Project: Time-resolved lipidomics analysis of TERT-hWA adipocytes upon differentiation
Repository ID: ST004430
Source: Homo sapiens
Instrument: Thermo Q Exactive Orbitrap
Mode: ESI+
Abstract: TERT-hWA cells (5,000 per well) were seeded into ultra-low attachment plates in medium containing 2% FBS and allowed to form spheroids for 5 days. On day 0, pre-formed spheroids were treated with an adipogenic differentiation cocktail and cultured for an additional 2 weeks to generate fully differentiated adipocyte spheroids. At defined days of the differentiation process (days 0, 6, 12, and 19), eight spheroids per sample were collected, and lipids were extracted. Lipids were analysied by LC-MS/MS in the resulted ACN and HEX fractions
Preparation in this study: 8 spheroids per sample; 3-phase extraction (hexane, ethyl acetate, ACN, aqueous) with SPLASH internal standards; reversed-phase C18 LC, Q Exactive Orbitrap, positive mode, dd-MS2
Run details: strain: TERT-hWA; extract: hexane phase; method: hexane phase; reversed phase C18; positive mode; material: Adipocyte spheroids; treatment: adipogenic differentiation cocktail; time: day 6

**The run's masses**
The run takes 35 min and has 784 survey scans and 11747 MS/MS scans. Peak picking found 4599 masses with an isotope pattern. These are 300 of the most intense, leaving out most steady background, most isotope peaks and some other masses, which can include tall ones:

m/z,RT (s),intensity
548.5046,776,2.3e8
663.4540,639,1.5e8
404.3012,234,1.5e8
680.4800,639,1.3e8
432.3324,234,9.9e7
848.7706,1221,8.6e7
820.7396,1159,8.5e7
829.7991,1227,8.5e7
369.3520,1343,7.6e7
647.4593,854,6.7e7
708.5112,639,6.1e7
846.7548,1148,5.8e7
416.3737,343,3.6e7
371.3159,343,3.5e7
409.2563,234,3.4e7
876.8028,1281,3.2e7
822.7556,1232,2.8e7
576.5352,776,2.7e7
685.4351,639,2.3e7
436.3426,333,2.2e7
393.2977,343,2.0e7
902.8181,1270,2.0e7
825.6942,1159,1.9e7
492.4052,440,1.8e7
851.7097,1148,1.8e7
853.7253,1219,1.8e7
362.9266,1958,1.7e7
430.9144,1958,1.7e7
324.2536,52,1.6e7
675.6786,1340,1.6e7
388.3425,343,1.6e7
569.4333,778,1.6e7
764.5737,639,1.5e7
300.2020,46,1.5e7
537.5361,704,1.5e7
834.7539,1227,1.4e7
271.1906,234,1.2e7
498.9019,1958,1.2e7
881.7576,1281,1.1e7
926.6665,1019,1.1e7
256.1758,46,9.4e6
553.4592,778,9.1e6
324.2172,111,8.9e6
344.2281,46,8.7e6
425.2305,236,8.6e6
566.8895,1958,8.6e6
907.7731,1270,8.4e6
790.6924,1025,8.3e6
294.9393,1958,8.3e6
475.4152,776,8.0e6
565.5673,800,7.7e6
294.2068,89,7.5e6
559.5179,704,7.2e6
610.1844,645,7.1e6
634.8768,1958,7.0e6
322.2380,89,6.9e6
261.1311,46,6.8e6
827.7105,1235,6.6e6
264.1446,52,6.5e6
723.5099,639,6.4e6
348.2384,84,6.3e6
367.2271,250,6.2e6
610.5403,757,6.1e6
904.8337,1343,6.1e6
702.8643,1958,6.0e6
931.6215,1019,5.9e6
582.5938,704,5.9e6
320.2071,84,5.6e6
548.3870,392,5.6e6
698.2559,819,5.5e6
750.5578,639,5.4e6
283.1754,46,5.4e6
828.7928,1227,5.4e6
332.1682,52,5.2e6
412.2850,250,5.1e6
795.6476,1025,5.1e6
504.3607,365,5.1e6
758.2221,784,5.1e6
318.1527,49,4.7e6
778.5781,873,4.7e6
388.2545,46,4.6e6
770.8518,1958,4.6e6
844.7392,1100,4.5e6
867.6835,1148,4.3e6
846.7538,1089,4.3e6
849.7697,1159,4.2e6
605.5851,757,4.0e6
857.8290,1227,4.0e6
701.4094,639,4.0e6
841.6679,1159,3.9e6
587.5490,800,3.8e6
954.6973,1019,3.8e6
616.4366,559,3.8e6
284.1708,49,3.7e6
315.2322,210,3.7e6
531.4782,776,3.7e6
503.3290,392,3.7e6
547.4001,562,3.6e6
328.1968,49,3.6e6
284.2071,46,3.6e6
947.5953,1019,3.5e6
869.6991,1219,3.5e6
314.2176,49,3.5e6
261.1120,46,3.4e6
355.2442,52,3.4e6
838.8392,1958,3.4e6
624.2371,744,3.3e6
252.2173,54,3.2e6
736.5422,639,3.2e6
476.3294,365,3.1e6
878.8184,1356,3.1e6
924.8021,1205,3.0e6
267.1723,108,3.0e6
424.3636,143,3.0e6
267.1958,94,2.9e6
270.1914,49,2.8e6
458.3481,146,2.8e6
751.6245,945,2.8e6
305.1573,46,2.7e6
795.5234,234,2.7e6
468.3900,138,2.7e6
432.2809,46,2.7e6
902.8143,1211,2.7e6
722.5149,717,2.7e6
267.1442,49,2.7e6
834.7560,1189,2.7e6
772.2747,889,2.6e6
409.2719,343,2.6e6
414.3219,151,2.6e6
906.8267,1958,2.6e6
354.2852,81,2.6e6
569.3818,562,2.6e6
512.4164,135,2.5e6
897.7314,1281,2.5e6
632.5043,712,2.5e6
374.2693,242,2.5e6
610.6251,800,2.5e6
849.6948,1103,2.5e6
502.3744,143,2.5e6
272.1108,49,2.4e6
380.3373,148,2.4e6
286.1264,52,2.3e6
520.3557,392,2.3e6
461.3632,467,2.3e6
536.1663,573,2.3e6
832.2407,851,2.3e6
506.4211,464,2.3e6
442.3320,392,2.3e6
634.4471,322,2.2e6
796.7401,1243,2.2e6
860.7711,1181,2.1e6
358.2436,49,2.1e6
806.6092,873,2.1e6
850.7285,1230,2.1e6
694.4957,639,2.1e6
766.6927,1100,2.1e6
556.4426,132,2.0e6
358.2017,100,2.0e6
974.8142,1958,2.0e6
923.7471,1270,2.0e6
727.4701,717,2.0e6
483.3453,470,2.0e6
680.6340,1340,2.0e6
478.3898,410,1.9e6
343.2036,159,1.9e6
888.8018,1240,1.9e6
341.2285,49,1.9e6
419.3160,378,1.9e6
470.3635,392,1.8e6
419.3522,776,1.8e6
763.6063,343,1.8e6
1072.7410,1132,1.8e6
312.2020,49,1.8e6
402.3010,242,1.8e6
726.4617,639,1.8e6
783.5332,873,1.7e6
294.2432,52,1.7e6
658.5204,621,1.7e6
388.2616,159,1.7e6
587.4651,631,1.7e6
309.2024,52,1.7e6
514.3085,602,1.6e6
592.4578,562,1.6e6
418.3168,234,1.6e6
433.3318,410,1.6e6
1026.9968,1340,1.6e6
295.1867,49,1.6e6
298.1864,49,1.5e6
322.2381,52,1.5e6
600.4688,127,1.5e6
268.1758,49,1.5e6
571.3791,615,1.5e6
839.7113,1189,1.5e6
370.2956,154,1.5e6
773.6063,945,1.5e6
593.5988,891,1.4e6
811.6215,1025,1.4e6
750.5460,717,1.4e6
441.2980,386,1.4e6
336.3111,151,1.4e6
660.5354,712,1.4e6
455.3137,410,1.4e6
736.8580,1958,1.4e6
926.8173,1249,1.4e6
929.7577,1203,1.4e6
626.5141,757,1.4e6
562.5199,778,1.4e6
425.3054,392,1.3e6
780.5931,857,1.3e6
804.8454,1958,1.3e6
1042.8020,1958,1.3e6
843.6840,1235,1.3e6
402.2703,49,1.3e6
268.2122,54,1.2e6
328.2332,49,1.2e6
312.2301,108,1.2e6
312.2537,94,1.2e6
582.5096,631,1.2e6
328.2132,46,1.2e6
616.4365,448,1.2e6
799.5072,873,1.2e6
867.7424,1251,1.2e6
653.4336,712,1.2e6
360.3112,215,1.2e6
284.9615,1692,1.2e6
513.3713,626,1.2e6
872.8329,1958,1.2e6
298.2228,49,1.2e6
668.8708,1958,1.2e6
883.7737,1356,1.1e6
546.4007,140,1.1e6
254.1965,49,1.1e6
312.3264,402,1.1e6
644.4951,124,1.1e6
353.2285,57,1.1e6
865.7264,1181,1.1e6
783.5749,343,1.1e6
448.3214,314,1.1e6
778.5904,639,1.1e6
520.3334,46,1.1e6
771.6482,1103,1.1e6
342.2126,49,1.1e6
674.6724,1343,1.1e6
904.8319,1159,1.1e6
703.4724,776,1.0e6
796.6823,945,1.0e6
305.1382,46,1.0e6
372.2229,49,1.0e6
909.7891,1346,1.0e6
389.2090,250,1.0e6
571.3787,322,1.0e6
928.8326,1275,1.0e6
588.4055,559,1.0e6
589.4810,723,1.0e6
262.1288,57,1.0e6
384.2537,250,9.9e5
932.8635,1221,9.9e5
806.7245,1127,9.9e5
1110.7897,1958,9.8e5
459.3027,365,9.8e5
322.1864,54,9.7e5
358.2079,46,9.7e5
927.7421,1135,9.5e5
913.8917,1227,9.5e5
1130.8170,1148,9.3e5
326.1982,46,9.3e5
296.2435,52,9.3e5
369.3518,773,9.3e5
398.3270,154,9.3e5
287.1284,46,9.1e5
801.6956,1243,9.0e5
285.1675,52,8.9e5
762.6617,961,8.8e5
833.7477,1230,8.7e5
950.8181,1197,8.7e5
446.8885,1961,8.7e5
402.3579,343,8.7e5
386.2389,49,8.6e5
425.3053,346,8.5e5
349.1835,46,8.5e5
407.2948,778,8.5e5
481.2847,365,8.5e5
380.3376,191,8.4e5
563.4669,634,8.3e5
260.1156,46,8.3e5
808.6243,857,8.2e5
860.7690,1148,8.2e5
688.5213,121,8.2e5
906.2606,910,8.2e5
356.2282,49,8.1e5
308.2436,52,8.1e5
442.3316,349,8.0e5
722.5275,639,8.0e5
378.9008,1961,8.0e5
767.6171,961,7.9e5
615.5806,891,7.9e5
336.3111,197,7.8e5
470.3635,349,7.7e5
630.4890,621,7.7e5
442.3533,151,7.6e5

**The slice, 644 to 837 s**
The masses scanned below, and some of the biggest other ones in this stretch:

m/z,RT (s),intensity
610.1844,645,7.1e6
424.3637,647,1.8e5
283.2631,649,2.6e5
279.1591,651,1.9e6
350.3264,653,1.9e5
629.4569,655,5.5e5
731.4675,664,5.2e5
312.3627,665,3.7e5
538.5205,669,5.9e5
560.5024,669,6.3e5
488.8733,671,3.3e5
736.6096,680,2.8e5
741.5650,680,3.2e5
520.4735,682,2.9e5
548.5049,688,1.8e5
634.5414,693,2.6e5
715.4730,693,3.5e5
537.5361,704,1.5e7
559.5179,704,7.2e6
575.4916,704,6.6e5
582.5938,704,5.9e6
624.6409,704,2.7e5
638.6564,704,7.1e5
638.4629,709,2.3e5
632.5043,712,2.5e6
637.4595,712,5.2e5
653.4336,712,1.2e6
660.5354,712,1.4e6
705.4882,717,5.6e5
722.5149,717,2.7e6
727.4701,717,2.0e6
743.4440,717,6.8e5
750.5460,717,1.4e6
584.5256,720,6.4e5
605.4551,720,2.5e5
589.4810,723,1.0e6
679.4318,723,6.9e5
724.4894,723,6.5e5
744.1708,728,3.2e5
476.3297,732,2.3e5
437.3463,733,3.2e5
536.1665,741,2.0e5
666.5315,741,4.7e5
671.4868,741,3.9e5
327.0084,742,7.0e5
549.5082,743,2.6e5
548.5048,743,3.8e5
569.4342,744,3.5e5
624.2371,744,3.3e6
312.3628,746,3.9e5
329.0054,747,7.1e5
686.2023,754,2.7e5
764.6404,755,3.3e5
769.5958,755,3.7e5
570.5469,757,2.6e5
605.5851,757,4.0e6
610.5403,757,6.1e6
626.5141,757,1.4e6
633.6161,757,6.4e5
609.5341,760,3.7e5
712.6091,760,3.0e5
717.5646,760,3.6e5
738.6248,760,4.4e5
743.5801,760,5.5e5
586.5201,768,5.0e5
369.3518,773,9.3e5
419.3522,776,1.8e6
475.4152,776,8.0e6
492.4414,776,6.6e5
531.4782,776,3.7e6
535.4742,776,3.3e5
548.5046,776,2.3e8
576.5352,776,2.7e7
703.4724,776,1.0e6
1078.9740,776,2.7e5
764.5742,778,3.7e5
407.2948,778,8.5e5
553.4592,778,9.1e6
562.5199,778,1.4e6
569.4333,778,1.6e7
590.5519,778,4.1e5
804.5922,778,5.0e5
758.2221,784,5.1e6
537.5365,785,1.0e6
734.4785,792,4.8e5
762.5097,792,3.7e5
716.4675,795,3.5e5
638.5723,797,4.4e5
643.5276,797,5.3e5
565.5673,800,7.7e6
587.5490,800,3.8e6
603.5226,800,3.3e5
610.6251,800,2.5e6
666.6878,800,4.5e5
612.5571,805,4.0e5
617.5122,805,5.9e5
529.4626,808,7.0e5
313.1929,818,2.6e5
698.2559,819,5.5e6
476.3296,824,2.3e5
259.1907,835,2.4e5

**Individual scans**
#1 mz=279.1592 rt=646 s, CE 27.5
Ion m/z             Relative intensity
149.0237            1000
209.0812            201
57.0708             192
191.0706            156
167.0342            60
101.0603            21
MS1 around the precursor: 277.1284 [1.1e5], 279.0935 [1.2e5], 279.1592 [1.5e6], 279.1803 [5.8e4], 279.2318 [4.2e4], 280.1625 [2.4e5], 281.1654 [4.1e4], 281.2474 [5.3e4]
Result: Ion C16H23O4+, likely [M+H]+ of C16H22O4; structure open. Class: Benzene and substituted derivatives.
Peak assignments:
- 57.0708: C4H9+
- 149.0237: C8H5O3+
- 167.0342: C8H7O4+
- 191.0706: C11H11O3+ loss of C5H12O
- 209.0812: C11H13O4+ loss of C5H10
Structure candidates for C16H22O4 [M+H]+, most likely first:
- 2-O-pentan-2-yl 1-O-propyl benzene-1,2-dicarboxylate, CCCOC(=O)c1ccccc1C(=O)OC(C)CCC: 6%
- Dibutyl phthalate, CCCCOC(=O)c1ccccc1C(=O)OCCCC: 4%
- Diisobutyl phthalate, CC(C)COC(=O)c1ccccc1C(=O)OCC(C)C: 3%
- not listed: 87%

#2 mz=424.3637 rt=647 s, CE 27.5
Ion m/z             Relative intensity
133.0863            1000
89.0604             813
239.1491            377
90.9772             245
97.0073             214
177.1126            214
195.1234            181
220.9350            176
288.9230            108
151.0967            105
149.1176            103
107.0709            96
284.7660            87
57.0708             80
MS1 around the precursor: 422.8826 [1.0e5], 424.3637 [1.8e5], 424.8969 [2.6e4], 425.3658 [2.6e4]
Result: Tentatively Laureth-5, CCCCCCCCCCCCOCCOCCOCCOCCOCCO or a related isomer (C22H46O6, [M+NH4]+). Class: Organooxygen compounds.
Peak assignments:
- 57.0708: C4H9+
- 107.0709: C4H11O3+
- 149.1176: C7H17O3+
- 151.0967: C6H15O4+
- 195.1234: C8H19O5+
- 239.1491: C10H23O6+

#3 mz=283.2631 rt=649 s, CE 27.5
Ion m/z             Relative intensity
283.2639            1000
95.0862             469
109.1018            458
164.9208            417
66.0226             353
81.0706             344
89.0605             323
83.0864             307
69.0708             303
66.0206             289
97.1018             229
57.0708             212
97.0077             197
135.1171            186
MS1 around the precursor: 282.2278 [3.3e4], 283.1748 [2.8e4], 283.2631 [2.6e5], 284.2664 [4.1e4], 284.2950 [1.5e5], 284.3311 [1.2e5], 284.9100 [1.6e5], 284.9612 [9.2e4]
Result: Ion C18H35O2+, likely [M+H]+ of C18H34O2; structure open.
Peak assignments:
- 57.0708: C4H9+
- 69.0708: C5H9+
- 81.0706: C6H9+
- 83.0864: C6H11+
- 95.0862: C7H11+
- 97.1018: C7H13+
- 109.1018: C8H13+
- 135.1171: C10H15+
- 283.2639: precursor

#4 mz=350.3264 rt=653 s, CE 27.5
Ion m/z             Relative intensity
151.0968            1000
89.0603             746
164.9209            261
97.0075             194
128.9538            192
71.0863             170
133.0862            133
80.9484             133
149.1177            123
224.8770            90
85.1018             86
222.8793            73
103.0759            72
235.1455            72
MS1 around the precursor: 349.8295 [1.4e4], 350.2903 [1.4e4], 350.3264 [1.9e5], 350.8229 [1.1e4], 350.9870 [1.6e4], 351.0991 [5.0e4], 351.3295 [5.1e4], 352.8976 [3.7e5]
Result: Ion C19H44NO4+, likely [M+NH4]+ of C19H40O4; structure open. Class: Organooxygen compounds.
Peak assignments:
- 71.0863: C5H11+
- 85.1018: C6H13+
- 103.0759: C5H11O2+
- 149.1177: C7H17O3+
- 151.0968: C6H15O4+
Structure candidates for C19H40O4 [M+NH4]+, most likely first:
- 2-[2-(2-tridecoxyethoxy)ethoxy]ethanol, CCCCCCCCCCCCCOCCOCCOCCO: 49%
- 2-[2-(2-tridecan-2-yloxyethoxy)ethoxy]ethanol, CCCCCCCCCCCC(C)OCCOCCOCCO: 5%
- not listed: 46%

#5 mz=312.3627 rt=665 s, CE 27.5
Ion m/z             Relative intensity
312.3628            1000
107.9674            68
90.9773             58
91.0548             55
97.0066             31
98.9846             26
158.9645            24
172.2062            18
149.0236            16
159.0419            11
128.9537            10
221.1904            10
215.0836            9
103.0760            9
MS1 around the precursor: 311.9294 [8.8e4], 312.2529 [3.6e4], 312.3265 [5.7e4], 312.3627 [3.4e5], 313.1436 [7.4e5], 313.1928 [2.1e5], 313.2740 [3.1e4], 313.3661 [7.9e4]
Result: Tentative composition C21H46N+. This spectrum alone may not be enough to confirm it.

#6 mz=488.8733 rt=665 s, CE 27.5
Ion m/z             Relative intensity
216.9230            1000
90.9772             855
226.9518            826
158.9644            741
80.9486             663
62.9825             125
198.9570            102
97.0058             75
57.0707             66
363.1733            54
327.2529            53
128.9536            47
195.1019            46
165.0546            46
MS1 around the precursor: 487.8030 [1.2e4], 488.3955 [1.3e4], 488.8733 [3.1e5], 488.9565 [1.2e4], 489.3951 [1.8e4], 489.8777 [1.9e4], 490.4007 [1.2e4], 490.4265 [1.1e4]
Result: Likely inorganic or metal-containing ion.

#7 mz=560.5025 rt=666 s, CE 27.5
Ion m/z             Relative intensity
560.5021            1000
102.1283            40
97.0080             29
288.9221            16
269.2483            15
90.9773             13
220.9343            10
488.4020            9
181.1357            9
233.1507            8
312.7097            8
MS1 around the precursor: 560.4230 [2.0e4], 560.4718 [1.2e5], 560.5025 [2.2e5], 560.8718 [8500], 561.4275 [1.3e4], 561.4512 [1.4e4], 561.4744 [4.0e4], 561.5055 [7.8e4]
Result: The ion is C34H67NNaO3+. This ion alone may not settle the call.

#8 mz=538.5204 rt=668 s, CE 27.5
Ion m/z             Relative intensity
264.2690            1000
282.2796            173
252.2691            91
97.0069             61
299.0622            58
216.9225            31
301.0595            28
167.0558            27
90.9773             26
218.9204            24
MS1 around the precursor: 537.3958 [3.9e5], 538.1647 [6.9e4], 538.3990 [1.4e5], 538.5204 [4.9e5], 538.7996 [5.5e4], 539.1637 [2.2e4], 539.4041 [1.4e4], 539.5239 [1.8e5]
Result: Lipid: Cer 18:1;O2/16:0 (C34H67NO3, [M+H]+).
Peak assignments:
- 252.2691: C17H34N+
- 264.2690: C18H34N+
- 282.2796: C18H36NO+

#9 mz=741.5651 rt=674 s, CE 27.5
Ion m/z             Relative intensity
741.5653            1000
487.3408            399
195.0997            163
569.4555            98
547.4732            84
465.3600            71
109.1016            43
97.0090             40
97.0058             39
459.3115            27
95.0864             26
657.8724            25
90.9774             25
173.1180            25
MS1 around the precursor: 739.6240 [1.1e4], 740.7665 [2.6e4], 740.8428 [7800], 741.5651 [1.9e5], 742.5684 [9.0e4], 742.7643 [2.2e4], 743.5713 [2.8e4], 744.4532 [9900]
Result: Tentative composition C44H78NaO7+.
Peak assignments:
- 95.0864: C7H11+
- 109.1016: C8H13+
- 173.1180: C9H17O3+
- 195.0997: C9H16NaO3+
- 465.3600: C28H49O5+
- 487.3408: C28H48NaO5+
- 569.4555: C35H62NaO4+
- 741.5653: precursor

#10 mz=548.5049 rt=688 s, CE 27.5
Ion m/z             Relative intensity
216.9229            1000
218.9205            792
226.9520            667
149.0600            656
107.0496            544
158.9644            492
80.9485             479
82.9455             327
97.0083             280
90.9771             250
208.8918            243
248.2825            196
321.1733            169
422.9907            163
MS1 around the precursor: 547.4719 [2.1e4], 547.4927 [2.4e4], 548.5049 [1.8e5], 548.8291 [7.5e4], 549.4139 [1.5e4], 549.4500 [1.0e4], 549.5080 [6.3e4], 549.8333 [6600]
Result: Likely inorganic or metal-containing ion.

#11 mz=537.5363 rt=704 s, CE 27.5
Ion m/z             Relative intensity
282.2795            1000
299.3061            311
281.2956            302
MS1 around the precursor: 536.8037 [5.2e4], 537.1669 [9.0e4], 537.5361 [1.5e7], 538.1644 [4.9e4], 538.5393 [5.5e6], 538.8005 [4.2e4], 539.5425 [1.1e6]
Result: Likely N-[2-(hexadecanoylamino)ethyl]hexadecanamide, CCCCCCCCCCCCCCCC(=O)NCCNC(=O)CCCCCCCCCCCCCCC or a close isomer (C34H68N2O2, [M+H]+). Class: Fatty Acyls.
Peak assignments:
- 281.2956: C18H37N2+
- 282.2795: C18H36NO+
- 299.3061: C18H39N2O+

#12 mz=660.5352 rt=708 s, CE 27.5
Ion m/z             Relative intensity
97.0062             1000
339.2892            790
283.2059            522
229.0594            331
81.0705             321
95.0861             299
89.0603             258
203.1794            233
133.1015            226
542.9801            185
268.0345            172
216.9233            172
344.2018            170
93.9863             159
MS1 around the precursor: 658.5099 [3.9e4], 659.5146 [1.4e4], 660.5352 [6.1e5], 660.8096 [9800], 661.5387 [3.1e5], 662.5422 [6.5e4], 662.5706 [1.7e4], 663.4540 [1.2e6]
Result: By mass alone: 133.1015 C10H13+, 95.0861 C7H11+, 89.0603 C4H9O2+, 81.0705 C6H9+.

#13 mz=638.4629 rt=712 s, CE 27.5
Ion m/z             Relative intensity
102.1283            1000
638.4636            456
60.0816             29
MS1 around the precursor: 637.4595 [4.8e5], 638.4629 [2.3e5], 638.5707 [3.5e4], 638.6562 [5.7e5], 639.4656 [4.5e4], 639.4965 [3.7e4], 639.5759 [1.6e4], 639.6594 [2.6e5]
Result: By mass alone: 102.1283 C6H16N+. Candidate ion formulas, none certain: C36H64NO8+ 0.54. The spectrum may be mixed.

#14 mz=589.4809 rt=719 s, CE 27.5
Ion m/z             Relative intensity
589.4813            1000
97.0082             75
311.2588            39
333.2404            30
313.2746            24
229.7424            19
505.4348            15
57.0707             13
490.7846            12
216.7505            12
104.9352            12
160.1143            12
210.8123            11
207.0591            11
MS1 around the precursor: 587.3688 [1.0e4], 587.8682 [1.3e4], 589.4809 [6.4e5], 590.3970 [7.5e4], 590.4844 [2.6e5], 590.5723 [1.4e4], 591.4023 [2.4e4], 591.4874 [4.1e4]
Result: Tentative composition C35H66NaO5+. This scan alone may not settle the call.

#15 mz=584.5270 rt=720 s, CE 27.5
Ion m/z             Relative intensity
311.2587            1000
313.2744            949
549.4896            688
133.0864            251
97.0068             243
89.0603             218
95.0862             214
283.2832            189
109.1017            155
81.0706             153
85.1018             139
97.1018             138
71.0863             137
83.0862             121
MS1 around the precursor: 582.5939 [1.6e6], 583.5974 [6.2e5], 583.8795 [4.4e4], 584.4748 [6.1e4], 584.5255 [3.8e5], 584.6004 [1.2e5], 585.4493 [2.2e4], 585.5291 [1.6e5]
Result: Comes out with scan 14, and together they fit one molecule, C35H66O5, as [M+Na]+ there and [M+NH4]+ here. diacylglycerol; DG 16:0_16:1; C35H66O5; [M+NH4]+.
Peak assignments:
- 71.0863: C5H11+
- 81.0706: C6H9+
- 83.0862: C6H11+
- 85.1018: C6H13+
- 95.0862: C7H11+
- 97.1018: C7H13+
- 109.1017: C8H13+
- 311.2587: C19H35O3+
- 313.2744: C19H37O3+
- 549.4896: C35H65O4+ loss of H2O + NH3

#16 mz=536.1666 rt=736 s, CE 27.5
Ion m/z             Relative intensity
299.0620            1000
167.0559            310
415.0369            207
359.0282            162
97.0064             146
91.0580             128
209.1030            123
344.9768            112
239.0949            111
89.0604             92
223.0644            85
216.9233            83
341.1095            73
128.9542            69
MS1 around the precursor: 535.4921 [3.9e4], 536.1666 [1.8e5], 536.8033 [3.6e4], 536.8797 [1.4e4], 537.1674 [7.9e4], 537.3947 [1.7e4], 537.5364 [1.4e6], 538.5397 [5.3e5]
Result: Likely siloxane background ion.

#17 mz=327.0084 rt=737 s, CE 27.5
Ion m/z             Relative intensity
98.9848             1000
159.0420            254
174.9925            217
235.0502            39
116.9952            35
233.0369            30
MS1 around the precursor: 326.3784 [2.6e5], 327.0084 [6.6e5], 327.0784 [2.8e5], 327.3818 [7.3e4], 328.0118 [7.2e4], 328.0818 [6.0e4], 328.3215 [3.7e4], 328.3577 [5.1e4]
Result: Tentative composition C9H19Cl3O4P+.

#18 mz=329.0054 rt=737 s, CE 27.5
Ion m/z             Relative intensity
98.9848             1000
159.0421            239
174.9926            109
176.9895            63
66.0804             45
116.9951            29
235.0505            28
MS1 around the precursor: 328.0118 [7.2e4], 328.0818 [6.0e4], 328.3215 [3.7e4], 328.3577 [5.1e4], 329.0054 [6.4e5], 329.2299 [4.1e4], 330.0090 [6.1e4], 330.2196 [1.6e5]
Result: Tentative composition C9H19Cl3O4P+. What was isolated is the M+2 isotope of that ion.

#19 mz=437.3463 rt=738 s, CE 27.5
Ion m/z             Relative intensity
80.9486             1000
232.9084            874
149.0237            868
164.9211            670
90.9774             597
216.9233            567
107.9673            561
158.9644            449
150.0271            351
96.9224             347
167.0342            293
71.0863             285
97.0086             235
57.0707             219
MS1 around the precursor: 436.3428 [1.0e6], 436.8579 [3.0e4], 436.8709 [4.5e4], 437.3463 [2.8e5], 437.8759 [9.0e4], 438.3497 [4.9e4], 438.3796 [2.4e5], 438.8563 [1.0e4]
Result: The ion is C26H46NO4+. What was isolated is the M+1 isotope of that ion.

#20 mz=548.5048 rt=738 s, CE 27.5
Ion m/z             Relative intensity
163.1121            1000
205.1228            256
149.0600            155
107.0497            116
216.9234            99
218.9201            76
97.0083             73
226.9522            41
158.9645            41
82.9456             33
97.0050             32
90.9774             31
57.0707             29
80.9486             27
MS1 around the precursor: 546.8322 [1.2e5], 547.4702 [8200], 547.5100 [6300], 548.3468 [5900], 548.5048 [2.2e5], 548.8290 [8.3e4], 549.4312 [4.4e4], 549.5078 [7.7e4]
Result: Likely Irganox 1076, CCCCCCCCCCCCCCCCCCOC(=O)CCc1cc(C(C)(C)C)c(O)c(C(C)(C)C)c1 or a close isomer (C35H62O3, [M+NH4]+). Class: Fatty Acyls.
Peak assignments:
- 107.0497: C7H7O+
- 149.0600: C9H9O2+
- 163.1121: C11H15O+
- 205.1228: C13H17O2+

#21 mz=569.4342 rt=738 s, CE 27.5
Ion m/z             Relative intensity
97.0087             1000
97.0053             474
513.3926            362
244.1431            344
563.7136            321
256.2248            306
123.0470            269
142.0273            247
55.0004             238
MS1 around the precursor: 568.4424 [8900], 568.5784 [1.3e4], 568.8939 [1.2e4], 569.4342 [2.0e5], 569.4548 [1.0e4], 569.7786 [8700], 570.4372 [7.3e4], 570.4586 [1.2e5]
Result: The ion is C35H62KO3+. This ion alone may not settle the call.

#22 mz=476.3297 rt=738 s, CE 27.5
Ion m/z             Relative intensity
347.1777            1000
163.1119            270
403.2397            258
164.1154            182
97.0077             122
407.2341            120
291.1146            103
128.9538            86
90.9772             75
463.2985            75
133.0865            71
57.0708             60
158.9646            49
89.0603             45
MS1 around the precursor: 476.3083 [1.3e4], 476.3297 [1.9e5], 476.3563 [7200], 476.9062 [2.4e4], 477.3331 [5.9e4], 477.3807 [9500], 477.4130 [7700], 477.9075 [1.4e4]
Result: Tentatively bis(2,4-ditert-butylphenyl) hydrogen phosphite, CC(C)(C)c1ccc(OP(O)Oc2ccc(C(C)(C)C)cc2C(C)(C)C)c(C(C)(C)C)c1 (C28H43O3P, [M+NH4]+). Class: Benzene and substituted derivatives. This scan alone may not settle the call.
Peak assignments:
- 57.0708: C4H9+
- 347.1777: C20H28O3P+
Structure candidates for C28H43O3P [M+NH4]+, most likely first:
- bis(2,4-ditert-butylphenyl) hydrogen phosphite, CC(C)(C)c1ccc(OP(O)Oc2ccc(C(C)(C)C)cc2C(C)(C)C)c(C(C)(C)C)c1: 52%
- not listed: 48%

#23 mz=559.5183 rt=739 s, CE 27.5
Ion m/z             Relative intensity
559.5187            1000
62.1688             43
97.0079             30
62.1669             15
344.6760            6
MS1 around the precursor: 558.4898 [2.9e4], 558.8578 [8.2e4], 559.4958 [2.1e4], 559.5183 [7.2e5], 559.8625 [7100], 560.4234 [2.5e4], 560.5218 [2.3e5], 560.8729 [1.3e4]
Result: This mass peaks at the same time as that of scan 11, and together they fit one molecule, C34H68N2O2, as [M+H]+ there and [M+Na]+ here. The ion is then C34H68N2NaO2+.

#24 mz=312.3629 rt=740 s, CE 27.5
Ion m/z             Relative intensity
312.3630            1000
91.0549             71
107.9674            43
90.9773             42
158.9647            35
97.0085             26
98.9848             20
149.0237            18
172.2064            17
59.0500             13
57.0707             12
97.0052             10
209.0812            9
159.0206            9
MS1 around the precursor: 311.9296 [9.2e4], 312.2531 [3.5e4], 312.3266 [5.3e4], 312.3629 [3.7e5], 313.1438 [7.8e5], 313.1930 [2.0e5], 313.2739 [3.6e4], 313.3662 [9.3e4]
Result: By mass alone: 172.2064 C11H26N+, 91.0549 C7H7+, 59.0500 C3H7O+.

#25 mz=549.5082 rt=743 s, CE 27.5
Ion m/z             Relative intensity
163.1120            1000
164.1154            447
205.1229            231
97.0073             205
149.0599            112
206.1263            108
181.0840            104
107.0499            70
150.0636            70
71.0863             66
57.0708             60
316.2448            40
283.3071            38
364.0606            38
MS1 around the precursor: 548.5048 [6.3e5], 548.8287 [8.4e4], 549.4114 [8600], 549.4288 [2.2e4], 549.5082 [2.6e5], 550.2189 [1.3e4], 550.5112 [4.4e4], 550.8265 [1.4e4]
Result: Tentatively Irganox 1076, CCCCCCCCCCCCCCCCCCOC(=O)CCc1cc(C(C)(C)C)c(O)c(C(C)(C)C)c1 or a related isomer (C35H62O3, [M+NH4]+). Class: Fatty Acyls. What was isolated is the M+1 isotope of that ion.

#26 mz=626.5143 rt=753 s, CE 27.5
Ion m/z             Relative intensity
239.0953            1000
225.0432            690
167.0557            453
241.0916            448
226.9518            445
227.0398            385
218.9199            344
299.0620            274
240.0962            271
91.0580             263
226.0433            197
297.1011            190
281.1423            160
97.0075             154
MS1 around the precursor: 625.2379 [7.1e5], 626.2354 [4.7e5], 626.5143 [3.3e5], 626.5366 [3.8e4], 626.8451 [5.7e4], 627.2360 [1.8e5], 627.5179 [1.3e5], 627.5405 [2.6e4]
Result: Not annotated. The spectrum may be mixed.

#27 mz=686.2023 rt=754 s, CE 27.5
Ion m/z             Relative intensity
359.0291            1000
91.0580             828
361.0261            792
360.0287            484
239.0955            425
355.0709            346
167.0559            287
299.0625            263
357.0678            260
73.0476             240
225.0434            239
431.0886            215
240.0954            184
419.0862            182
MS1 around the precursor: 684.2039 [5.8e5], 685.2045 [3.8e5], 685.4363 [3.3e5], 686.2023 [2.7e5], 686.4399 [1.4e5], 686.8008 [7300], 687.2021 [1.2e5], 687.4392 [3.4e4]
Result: No confident match or formula.

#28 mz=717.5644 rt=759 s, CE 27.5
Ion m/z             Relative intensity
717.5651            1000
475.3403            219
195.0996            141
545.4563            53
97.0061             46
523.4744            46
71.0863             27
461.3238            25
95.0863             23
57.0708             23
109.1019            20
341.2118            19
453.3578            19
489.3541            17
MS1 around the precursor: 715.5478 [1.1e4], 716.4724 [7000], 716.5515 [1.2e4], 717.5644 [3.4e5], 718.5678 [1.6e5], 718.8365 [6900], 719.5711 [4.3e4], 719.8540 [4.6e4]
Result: Tentative composition C42H78NaO7+.
Peak assignments:
- 57.0708: C4H9+
- 71.0863: C5H11+
- 95.0863: C7H11+
- 109.1019: C8H13+
- 195.0996: C9H16NaO3+
- 341.2118: C22H29O3+
- 453.3578: C25H50NaO5+
- 475.3403: C27H48NaO5+
- 523.4744: C33H63O4+
- 545.4563: C33H62NaO4+
- 717.5651: precursor

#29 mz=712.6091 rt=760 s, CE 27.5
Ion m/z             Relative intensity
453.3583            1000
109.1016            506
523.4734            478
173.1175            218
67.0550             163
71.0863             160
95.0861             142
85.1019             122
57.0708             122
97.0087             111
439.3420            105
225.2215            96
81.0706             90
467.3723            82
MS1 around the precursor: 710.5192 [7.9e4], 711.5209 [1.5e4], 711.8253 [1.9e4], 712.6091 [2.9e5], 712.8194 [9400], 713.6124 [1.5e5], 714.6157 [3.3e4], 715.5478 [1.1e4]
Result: Tentative composition C42H82NO7+.
Peak assignments:
- 57.0708: C4H9+
- 67.0550: C5H7+
- 71.0863: C5H11+
- 81.0706: C6H9+
- 85.1019: C6H13+
- 95.0861: C7H11+
- 109.1016: C8H13+
- 173.1175: C9H17O3+
- 225.2215: C15H29O+
- 453.3583: C27H49O5+
- 523.4734: C33H63O4+

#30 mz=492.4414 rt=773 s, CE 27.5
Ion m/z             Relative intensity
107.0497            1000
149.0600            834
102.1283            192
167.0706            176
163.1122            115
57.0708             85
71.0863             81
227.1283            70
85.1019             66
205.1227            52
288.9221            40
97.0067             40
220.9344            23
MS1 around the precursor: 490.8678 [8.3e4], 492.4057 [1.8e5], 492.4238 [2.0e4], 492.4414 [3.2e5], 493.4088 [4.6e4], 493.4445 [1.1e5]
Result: Tentatively octadecyl 3-(3-tert-butyl-4-hydroxyphenyl)propanoate, CCCCCCCCCCCCCCCCCCOC(=O)CCc1ccc(O)c(C(C)(C)C)c1 or a related isomer (C31H54O3, [M+NH4]+). Class: Fatty Acyls.
Peak assignments:
- 57.0708: C4H9+
- 71.0863: C5H11+
- 85.1019: C6H13+
- 107.0497: C7H7O+
- 149.0600: C9H9O2+
- 163.1122: C11H15O+
- 167.0706: C9H11O3+
- 205.1227: C13H17O2+
Structure candidates for C31H54O3 [M+NH4]+, most likely first:
- octadecyl 3-(3-tert-butyl-4-hydroxyphenyl)propanoate, CCCCCCCCCCCCCCCCCCOC(=O)CCc1ccc(O)c(C(C)(C)C)c1: 38%
- tetradecyl 3-(3,5-ditert-butyl-4-hydroxyphenyl)propanoate, CCCCCCCCCCCCCCOC(=O)CCc1cc(C(C)(C)C)c(O)c(C(C)(C)C)c1: 5%
- octadecyl 3-(2-tert-butyl-4-hydroxyphenyl)propanoate, CCCCCCCCCCCCCCCCCCOC(=O)CCc1ccc(O)cc1C(C)(C)C: 3%
- not listed: 54%

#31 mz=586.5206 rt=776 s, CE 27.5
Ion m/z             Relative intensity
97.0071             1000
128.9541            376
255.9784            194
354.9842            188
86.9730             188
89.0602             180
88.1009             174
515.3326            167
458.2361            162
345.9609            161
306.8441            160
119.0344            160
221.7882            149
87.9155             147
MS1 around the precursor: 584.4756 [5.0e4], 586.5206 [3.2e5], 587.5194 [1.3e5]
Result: By mass alone: 119.0344 C4H7O4+, 89.0602 C4H9O2+.

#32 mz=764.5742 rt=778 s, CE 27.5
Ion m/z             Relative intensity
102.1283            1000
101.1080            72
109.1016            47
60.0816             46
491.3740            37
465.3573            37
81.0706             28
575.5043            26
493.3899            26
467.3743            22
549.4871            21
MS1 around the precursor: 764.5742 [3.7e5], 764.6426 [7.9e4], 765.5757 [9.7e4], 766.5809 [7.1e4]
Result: By mass alone: 102.1283 C6H16N+, 101.1080 C5H13N2+.

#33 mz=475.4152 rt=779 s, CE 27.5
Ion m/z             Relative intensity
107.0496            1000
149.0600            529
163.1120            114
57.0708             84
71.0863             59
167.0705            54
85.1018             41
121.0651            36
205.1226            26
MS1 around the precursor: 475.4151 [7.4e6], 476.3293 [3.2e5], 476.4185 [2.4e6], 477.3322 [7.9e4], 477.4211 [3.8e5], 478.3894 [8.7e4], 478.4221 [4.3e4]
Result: Comes out with scan 30, and together they fit one molecule, C31H54O3, as [M+NH4]+ there and [M+H]+ here. Likely octadecyl 3-(3-tert-butyl-4-hydroxyphenyl)propanoate, CCCCCCCCCCCCCCCCCCOC(=O)CCc1ccc(O)c(C(C)(C)C)c1 or a close isomer (C31H54O3, [M+H]+). Class: Fatty Acyls.
Peak assignments:
- 57.0708: C4H9+
- 71.0863: C5H11+
- 85.1018: C6H13+
- 107.0496: C7H7O+
- 149.0600: C9H9O2+
- 163.1120: C11H15O+
- 167.0705: C9H11O3+

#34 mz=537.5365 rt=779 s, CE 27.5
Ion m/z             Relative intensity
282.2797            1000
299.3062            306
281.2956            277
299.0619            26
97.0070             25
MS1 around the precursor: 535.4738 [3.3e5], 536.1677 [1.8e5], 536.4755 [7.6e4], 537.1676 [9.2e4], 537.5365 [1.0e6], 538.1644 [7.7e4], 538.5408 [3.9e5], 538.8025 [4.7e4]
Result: Likely N-[2-(hexadecanoylamino)ethyl]hexadecanamide, CCCCCCCCCCCCCCCC(=O)NCCNC(=O)CCCCCCCCCCCCCCC or a close isomer (C34H68N2O2, [M+H]+). Class: Fatty Acyls.
Peak assignments:
- 281.2956: C18H37N2+
- 282.2797: C18H36NO+
- 299.3062: C18H39N2O+

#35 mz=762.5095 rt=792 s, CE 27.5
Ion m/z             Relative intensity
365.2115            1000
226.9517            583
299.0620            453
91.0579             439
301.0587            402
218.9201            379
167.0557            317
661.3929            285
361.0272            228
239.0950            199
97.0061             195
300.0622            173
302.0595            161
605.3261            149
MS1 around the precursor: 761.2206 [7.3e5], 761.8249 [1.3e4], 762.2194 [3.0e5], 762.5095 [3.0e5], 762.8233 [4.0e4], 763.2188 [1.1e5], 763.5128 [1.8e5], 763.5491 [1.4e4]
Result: Unassigned. The spectrum may be mixed.

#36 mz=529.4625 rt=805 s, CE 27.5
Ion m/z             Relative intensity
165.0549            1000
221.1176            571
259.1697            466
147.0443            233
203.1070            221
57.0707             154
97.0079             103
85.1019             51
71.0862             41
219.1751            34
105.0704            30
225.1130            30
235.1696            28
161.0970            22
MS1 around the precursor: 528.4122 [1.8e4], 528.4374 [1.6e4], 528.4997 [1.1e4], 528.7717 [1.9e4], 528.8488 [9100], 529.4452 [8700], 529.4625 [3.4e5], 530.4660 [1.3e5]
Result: Tentatively CCCCCCCCCCCCCCCCCCOC(=O)C=Cc1cc(C(C)(C)C)c(O)c(C(C)(C)C)c1 or a related isomer (C35H60O3, [M+H]+). Class: Fatty Acyls.
Peak assignments:
- 57.0707: C4H9+
- 71.0862: C5H11+
- 85.1019: C6H13+
- 147.0443: C9H7O2+
- 165.0549: C9H9O3+
- 203.1070: C13H15O2+
- 221.1176: C13H17O3+
- 259.1697: C17H23O2+

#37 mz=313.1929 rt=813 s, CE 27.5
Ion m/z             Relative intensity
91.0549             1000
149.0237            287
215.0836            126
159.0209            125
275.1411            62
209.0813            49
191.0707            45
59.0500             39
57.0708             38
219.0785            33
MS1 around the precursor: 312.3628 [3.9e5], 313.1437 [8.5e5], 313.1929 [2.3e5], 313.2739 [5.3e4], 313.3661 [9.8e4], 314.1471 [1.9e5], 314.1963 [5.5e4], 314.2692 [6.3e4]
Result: By mass alone: 91.0549 C7H7+. Candidate ion formulas, none certain: C17H30O3P+ 0.31. The spectrum may be mixed.

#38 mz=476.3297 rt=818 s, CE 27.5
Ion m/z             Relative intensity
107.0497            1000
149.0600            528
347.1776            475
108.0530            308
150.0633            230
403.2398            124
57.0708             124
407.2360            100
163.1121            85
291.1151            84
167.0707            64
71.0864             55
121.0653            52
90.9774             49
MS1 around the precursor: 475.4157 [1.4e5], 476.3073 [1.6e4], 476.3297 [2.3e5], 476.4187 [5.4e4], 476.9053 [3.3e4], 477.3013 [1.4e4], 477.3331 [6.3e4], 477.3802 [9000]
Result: By mass alone: 163.1121 C11H15O+, 121.0653 C8H9O+, 107.0497 C7H7O+, 71.0864 C5H11+.

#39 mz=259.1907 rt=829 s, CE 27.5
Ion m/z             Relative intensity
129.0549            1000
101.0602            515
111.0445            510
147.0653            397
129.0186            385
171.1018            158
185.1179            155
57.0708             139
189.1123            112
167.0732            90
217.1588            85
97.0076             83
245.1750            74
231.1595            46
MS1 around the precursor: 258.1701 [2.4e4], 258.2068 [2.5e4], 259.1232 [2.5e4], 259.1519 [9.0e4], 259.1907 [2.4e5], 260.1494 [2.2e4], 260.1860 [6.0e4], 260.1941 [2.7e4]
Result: Ion C14H27O4+, likely [M+H]+ of C14H26O4; structure open. Class: Fatty Acyls.
Peak assignments:
- 57.0708: C4H9+
- 101.0602: C5H9O2+
- 111.0445: C6H7O2+
- 129.0549: C6H9O3+
- 147.0653: C6H11O4+
- 171.1018: C9H15O3+ loss of C5H12O
- 185.1179: C10H17O3+ loss of C4H10O
- 189.1123: C9H17O4+ loss of C5H10
- 231.1595: C12H23O4+ loss of C2H4
- 245.1750: C13H25O4+ loss of CH2

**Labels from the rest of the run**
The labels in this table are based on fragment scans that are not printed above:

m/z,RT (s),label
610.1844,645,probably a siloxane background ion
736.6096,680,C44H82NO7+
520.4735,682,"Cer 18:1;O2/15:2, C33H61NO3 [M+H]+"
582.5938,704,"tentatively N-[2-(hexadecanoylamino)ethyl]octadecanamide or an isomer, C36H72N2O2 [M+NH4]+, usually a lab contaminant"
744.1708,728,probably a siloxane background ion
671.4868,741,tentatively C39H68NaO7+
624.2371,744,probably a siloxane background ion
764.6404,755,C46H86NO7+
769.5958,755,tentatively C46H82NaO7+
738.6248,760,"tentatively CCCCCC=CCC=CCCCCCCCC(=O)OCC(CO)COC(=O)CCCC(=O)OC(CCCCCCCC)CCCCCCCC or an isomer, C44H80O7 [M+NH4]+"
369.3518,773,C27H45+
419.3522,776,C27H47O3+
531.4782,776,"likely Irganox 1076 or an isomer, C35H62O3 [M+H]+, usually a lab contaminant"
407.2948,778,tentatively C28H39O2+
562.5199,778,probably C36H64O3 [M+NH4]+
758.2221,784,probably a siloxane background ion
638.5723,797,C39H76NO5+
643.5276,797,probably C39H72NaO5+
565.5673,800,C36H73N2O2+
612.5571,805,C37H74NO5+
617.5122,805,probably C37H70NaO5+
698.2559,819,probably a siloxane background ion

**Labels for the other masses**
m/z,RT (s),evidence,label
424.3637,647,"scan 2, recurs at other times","tentatively Laureth-5 or an isomer, C22H46O6 [M+NH4]+, usually a lab contaminant (perhaps background, or a peak's tail)"
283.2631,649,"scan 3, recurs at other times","probably C18H34O2 [M+H]+ (perhaps background, or a peak's tail)"
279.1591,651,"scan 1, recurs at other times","probably C16H22O4 [M+H]+ (perhaps background, or a peak's tail)"
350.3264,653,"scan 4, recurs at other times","probably C19H40O4 [M+NH4]+ (perhaps background, or a peak's tail)"
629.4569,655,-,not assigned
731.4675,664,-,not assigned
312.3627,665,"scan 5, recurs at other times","tentatively C21H46N+ (perhaps background, or a peak's tail)"
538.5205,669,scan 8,"Cer 18:1;O2/16:0, C34H67NO3 [M+H]+"
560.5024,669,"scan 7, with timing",probably [M+Na]+ of the molecule that gives 538.5205 (Cer 18:1;O2/16:0)
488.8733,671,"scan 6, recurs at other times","probably an inorganic or metal-containing ion (perhaps background, or a peak's tail)"
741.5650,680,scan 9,tentatively C44H78NaO7+
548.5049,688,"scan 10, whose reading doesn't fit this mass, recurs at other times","not assigned (perhaps background, or a peak's tail)"
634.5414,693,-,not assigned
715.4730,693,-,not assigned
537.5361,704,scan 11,"likely N-[2-(hexadecanoylamino)ethyl]hexadecanamide or an isomer, C34H68N2O2 [M+H]+, usually a lab contaminant"
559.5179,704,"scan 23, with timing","probably [M+Na]+ of the molecule that gives 537.5361 (likely N-[2-(hexadecanoylamino)ethyl]hexadecanamide or an isomer), usually a lab contaminant"
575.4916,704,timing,"probably [M+K]+ of the molecule that gives 537.5361 (likely N-[2-(hexadecanoylamino)ethyl]hexadecanamide or an isomer), usually a lab contaminant"
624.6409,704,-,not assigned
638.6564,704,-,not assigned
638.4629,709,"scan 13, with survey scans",probably an isotope peak of 637.4595
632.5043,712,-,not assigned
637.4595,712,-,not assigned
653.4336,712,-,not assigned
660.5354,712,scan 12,not assigned
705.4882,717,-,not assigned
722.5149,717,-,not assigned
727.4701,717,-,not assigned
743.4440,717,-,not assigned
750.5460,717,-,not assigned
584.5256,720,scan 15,"DG 16:0_16:1, C35H66O5 [M+NH4]+"
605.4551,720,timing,probably [M+K]+ of the molecule that gives 584.5256 (DG 16:0_16:1)
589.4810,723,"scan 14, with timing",probably [M+Na]+ of the molecule that gives 584.5256 (DG 16:0_16:1)
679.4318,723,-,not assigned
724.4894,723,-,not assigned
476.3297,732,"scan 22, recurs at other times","tentatively bis(2,4-ditert-butylphenyl) hydrogen phosphite, C28H43O3P [M+NH4]+, usually a lab contaminant (perhaps background, or a peak's tail)"
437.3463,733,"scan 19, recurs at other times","perhaps an isotope peak of C26H46NO4+ (perhaps background, or a peak's tail)"
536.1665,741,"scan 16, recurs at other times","probably a siloxane background ion (perhaps background, or a peak's tail)"
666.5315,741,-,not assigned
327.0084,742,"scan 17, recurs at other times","tentatively C9H19Cl3O4P+ (perhaps background, or a peak's tail)"
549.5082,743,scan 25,perhaps an isotope peak of C35H66NO3+
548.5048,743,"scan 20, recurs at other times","likely Irganox 1076 or an isomer, C35H62O3 [M+NH4]+, usually a lab contaminant (perhaps background, or a peak's tail)"
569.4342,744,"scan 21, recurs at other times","probably C35H62KO3+ (perhaps background, or a peak's tail)"
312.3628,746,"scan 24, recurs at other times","not assigned (perhaps background, or a peak's tail)"
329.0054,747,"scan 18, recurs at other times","perhaps an isotope peak of C9H19Cl3O4P+ (perhaps background, or a peak's tail)"
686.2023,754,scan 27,not assigned
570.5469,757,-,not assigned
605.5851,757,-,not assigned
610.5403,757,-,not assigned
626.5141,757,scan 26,not assigned
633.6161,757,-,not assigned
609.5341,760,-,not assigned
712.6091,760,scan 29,tentatively C42H82NO7+
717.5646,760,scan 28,tentatively C42H78NaO7+
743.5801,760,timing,probably [M+Na]+ of the molecule that gives 738.6248 (C44H80O7)
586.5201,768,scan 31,not assigned
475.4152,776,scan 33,"likely octadecyl 3-(3-tert-butyl-4-hydroxyphenyl)propanoate or an isomer, C31H54O3 [M+H]+, usually a lab contaminant"
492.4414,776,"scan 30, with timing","probably [M+NH4]+ of the molecule that gives 475.4152 (C31H54O3), usually a lab contaminant"
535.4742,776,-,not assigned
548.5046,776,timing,"probably [M+NH4]+ of the molecule that gives 531.4782 (likely Irganox 1076 or an isomer), usually a lab contaminant"
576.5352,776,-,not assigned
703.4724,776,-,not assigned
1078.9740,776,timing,"probably [2M+NH4]+ of the molecule that gives 531.4782 (likely Irganox 1076 or an isomer), usually a lab contaminant"
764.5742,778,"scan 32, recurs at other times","not assigned (perhaps background, or a peak's tail)"
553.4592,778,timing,"probably [M+Na]+ of the molecule that gives 531.4782 (likely Irganox 1076 or an isomer), usually a lab contaminant"
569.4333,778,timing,"probably [M+K]+ of the molecule that gives 531.4782 (likely Irganox 1076 or an isomer), usually a lab contaminant"
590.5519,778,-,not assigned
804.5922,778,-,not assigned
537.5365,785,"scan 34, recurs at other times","likely N-[2-(hexadecanoylamino)ethyl]hexadecanamide or an isomer, C34H68N2O2 [M+H]+, usually a lab contaminant (perhaps background, or a peak's tail)"
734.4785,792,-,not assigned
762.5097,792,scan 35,not assigned
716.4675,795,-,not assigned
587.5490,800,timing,probably [M+Na]+ of the molecule that gives 565.5673 (C36H72N2O2)
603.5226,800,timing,probably [M+K]+ of the molecule that gives 565.5673 (C36H72N2O2)
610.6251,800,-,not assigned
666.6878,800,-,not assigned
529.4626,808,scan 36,"tentatively CCCCCCCCCCCCCCCCCCOC(=O)C=Cc1cc(C(C)(C)C)c(O)c(C(C)(C)C)c1 or an isomer, C35H60O3 [M+H]+, usually a lab contaminant"
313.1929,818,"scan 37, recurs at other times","not assigned (perhaps background, or a peak's tail)"
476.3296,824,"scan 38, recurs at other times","not assigned (perhaps background, or a peak's tail)"
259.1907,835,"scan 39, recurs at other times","probably C14H26O4 [M+H]+ (perhaps background, or a peak's tail)"

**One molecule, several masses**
- At 669 s, 2 masses probably come from one molecule, Cer 18:1;O2/16:0 (C34H67NO3): 538.5205 [M+H]+ and 560.5024 [M+Na]+.
- At 704 s, 3 masses probably come from one molecule, likely N-[2-(hexadecanoylamino)ethyl]hexadecanamide or an isomer (C34H68N2O2), usually a lab contaminant: 537.5361 [M+H]+, 559.5179 [M+Na]+ and 575.4916 [M+K]+.
- At 720 s, 3 masses probably come from one molecule, DG 16:0_16:1 (C35H66O5): 584.5256 [M+NH4]+, 589.4810 [M+Na]+ and 605.4551 [M+K]+.
- At 760 s, 2 masses probably come from one molecule, tentatively CCCCCC=CCC=CCCCCCCCC(=O)OCC(CO)COC(=O)CCCC(=O)OC(CCCCCCCC)CCCCCCCC or an isomer (C44H80O7): 738.6248 [M+NH4]+ and 743.5801 [M+Na]+.
- At 776 s, 2 masses probably come from one molecule, likely octadecyl 3-(3-tert-butyl-4-hydroxyphenyl)propanoate or an isomer (C31H54O3), usually a lab contaminant: 475.4152 [M+H]+ and 492.4414 [M+NH4]+.
- At 776 s, 5 masses probably come from one molecule, likely Irganox 1076 or an isomer (C35H62O3), usually a lab contaminant: 531.4782 [M+H]+, 553.4592 [M+Na]+, 548.5046 [M+NH4]+, 569.4333 [M+K]+ and 1078.9740 [2M+NH4]+.
- At 800 s, 3 masses probably come from one molecule, C36H72N2O2: 565.5673 [M+H]+, 587.5490 [M+Na]+ and 603.5226 [M+K]+.